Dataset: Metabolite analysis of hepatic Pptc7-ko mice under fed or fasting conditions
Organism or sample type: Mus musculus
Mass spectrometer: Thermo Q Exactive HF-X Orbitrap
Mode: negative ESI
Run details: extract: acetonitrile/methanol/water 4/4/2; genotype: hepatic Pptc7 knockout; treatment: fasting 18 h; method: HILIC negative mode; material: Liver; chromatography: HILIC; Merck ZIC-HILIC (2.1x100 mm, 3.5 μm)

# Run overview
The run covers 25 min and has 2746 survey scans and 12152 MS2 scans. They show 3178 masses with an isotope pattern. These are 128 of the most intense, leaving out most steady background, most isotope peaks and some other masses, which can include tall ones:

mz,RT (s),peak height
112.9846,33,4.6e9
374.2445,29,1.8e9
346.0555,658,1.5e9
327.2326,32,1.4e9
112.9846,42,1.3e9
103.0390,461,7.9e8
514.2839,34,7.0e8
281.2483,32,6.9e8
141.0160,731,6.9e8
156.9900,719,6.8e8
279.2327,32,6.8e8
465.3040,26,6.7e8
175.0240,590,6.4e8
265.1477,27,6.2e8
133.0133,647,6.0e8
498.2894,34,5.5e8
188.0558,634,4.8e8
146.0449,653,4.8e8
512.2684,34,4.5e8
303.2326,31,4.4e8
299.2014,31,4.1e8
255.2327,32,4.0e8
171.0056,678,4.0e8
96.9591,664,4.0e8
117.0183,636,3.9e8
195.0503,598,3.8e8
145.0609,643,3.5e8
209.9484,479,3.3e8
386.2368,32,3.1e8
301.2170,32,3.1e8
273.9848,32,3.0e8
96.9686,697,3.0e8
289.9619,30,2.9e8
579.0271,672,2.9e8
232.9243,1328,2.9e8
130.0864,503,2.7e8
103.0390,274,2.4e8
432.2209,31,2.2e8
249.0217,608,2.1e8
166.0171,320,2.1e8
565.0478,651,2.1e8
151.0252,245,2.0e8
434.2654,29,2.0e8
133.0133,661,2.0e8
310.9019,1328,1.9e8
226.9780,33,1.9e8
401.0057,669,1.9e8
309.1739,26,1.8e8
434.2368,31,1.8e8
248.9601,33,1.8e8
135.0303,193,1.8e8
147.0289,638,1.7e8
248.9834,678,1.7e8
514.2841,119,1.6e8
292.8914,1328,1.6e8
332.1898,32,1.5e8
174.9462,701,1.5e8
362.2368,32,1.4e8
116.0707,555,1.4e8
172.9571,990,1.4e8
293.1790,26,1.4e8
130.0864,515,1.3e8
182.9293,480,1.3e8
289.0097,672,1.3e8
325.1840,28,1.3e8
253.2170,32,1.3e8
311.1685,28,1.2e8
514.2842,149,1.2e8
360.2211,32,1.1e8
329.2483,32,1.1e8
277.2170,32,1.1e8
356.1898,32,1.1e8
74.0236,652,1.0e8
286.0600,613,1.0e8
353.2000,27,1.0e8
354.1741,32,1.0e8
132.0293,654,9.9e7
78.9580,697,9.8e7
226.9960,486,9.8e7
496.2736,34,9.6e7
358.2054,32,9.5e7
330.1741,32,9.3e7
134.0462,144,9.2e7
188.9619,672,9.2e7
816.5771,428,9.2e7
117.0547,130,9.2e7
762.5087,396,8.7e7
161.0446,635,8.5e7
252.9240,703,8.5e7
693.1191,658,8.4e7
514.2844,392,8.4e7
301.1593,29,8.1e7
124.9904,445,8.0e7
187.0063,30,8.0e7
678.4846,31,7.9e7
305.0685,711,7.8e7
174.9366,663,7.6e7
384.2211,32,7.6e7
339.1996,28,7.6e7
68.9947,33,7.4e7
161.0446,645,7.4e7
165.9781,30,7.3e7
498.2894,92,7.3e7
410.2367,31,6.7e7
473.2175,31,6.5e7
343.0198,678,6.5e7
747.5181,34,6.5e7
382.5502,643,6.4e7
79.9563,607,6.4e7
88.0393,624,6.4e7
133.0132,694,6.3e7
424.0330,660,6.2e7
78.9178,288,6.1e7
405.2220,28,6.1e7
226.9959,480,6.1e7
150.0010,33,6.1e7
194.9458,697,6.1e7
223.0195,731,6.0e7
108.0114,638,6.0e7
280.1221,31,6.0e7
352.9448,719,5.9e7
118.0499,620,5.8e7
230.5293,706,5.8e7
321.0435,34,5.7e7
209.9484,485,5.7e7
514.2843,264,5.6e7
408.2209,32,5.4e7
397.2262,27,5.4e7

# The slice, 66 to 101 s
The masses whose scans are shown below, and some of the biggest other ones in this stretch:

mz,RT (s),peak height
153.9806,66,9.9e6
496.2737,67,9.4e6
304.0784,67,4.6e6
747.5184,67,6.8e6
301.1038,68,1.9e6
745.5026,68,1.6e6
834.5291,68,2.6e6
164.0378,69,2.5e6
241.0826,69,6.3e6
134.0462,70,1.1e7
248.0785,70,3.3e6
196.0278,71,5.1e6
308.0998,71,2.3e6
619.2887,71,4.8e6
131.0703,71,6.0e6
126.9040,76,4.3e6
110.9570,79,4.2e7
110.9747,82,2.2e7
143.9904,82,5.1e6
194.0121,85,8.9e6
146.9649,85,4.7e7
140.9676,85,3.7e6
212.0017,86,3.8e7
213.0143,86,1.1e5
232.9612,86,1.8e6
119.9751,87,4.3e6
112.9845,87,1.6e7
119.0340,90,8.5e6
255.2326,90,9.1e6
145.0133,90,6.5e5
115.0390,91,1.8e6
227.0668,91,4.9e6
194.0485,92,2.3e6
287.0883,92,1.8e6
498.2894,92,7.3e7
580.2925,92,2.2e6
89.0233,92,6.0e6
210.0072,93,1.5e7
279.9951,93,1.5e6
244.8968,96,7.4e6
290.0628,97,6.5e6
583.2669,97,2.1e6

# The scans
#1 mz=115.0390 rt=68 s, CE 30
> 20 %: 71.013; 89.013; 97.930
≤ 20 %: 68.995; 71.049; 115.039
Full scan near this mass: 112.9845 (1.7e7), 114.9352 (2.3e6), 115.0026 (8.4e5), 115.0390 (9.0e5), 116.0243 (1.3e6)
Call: C5H7O3-; most likely C5H8O3 as [M-H]-. No structure assigned. Confidence 0.90. The spectrum may be mixed.
Fragment ions:
- m/z 71.013 C3H3O2- loss of C2H4O
- m/z 71.049 C4H7O- loss of CO2
- m/z 115.039 C5H7O3- precursor

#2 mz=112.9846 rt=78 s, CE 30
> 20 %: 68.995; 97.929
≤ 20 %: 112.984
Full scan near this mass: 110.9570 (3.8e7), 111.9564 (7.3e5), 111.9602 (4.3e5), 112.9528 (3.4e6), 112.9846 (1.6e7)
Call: Likely Trifluoroacetic acid, O=C(O)C(F)(F)F (C2HF3O2, [M-H]-). Confidence 0.82. Class: Carboxylic acids and derivatives.
Fragment ions:
- m/z 68.995 CF3- loss of CO2
- m/z 112.984 C2F3O2- precursor
Structure candidates for C2HF3O2 [M-H]-, most likely first:
- Trifluoroacetic acid, O=C(O)C(F)(F)F 0.82
- not listed 0.18

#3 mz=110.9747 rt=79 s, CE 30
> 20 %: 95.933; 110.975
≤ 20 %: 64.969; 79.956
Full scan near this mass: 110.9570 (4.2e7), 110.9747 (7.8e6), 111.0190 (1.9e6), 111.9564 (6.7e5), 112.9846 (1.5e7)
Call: Likely inorganic or metal-containing ion. Confidence 0.80. The spectrum may be mixed.

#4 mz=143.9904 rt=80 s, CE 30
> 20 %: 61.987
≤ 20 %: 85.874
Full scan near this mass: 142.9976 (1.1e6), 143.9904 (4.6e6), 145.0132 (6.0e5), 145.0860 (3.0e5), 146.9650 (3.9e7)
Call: Likely inorganic or metal-containing ion. Confidence 0.65.

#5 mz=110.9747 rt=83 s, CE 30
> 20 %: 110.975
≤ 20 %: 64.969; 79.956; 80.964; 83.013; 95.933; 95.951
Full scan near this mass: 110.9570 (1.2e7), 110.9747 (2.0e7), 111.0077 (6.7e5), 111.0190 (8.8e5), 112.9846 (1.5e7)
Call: Likely inorganic or metal-containing ion. Confidence 0.80.

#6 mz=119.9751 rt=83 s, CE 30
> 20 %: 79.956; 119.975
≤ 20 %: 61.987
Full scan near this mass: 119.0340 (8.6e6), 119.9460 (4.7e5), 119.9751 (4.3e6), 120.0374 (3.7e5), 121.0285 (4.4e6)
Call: Best ion formula, uncertain: C2H2NO3S-. Confidence 0.84.

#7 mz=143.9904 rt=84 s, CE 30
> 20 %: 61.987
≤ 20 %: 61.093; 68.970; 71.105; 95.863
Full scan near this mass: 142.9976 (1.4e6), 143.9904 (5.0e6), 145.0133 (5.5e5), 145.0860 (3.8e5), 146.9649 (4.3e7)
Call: Likely inorganic or metal-containing ion. Confidence 0.65.

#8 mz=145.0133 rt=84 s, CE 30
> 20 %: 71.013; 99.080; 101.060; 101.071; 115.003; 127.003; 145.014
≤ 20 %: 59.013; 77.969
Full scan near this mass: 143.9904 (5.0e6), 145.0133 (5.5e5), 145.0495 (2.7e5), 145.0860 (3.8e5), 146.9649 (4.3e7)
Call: Composition C5H5O5-; not identified further. The spectrum may be mixed.

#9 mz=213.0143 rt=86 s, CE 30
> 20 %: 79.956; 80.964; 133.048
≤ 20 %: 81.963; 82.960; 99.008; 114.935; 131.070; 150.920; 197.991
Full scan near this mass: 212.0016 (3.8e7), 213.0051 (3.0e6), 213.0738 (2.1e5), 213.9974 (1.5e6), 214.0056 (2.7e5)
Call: Likely inorganic or metal-containing ion. Confidence 0.80. The spectrum may be mixed.

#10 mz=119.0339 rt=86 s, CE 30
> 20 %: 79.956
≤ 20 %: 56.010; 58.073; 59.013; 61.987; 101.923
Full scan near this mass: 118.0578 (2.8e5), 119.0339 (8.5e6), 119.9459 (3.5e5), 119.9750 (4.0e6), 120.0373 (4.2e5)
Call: Losses from the precursor: C2H4O2 to 59.013. No confident formula. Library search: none.

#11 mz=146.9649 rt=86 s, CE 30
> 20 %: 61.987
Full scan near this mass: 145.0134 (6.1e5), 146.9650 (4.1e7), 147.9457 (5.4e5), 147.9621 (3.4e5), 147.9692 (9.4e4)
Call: Likely inorganic or metal-containing ion. Confidence 0.65.

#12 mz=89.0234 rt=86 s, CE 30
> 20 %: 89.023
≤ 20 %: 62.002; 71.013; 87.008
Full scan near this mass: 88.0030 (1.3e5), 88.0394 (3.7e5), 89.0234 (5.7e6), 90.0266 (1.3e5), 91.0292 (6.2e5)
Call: C3H5O3-; most likely C3H6O3 as [M-H]-. No structure assigned. Confidence 0.83.
Fragment ions:
- m/z 71.013 C3H3O2- loss of H2O
- m/z 89.023 C3H5O3- precursor
Structure candidates for C3H6O3 [M-H]-, most likely first:
- Dihydroxyacetone, O=C(CO)CO 0.18
- Lactic acid, CC(O)C(=O)O 0.07
- 1,1-dihydroxypropan-2-one, CC(=O)C(O)O 0.05
- Glyceraldehyde, O=CC(O)CO 0.04
- not listed 0.66

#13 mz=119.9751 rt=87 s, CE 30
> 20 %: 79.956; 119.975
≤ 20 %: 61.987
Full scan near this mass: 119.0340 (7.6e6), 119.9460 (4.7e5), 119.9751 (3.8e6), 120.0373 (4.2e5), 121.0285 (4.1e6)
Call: Best ion formula, uncertain: C2H2NO3S-. Confidence 0.84.

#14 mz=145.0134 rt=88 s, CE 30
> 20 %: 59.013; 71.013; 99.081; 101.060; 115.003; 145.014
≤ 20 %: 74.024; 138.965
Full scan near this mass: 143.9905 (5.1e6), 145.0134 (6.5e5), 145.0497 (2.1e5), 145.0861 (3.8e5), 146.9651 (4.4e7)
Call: Composition C5H5O5-; not identified further.

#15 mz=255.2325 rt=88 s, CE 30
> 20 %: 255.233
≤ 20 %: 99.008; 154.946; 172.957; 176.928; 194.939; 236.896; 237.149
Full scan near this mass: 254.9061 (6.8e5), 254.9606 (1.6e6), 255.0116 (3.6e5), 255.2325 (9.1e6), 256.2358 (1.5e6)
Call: C16H31O2-; most likely C16H32O2 as [M-H]-. No structure assigned.

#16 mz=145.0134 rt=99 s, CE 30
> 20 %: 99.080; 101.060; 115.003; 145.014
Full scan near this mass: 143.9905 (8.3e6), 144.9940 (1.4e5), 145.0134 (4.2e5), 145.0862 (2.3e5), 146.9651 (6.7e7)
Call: Best ion formula, uncertain: C5H5O5-. The spectrum may be mixed.

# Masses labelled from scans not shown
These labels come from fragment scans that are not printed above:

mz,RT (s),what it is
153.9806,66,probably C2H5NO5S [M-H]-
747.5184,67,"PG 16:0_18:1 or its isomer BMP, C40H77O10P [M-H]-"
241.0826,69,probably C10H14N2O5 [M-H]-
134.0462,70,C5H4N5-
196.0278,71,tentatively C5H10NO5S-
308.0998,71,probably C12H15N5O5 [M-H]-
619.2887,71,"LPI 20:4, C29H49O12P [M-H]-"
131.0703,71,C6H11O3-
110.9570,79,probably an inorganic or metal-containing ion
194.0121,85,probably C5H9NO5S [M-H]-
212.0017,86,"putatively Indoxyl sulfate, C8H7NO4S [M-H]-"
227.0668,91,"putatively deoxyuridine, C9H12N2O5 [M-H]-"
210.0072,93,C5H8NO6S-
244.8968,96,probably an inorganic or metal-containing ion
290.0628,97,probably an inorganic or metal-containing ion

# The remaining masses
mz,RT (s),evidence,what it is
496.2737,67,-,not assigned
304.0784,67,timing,probably [M+NO3]- of the molecule that gives 241.0826 (C10H14N2O5)
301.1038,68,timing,probably [M+CH3COO]- of the molecule that gives 241.0826 (C10H14N2O5)
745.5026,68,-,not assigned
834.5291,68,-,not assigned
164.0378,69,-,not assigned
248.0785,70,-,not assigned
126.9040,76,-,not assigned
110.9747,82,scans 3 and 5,probably an inorganic or metal-containing ion
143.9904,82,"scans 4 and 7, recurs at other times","probably an inorganic or metal-containing ion (perhaps background, or a peak's tail)"
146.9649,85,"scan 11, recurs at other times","probably an inorganic or metal-containing ion (perhaps background, or a peak's tail)"
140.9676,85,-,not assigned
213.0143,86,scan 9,probably an inorganic or metal-containing ion
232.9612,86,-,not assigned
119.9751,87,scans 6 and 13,tentatively C2H2NO3S-
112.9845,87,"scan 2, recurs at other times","likely Trifluoroacetic acid, C2HF3O2 [M-H]-, usually a lab contaminant (perhaps background, or a peak's tail)"
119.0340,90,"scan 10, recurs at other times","not assigned (perhaps background, or a peak's tail)"
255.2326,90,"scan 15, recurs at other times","probably C16H32O2 [M-H]- (perhaps background, or a peak's tail)"
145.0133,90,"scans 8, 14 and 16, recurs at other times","probably C5H5O5- (the spectrum may be mixed) (perhaps background, or a peak's tail)"
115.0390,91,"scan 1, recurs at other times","probably C5H8O3 [M-H]- (the spectrum may be mixed) (perhaps background, or a peak's tail)"
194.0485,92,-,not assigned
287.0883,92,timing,probably [M+CH3COO]- of the molecule that gives 227.0668 (putatively deoxyuridine)
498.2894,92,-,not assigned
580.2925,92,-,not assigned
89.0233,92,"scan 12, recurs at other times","probably C3H6O3 [M-H]- (perhaps background, or a peak's tail)"
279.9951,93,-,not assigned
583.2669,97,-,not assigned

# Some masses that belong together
- At 69 s, 3 masses probably come from one molecule, C10H14N2O5: 241.0826 [M-H]-, 301.1038 [M+CH3COO]- and 304.0784 [M+NO3]-.
- At 91 s, 2 masses probably come from one molecule, putatively deoxyuridine (C9H12N2O5): 227.0668 [M-H]- and 287.0883 [M+CH3COO]-.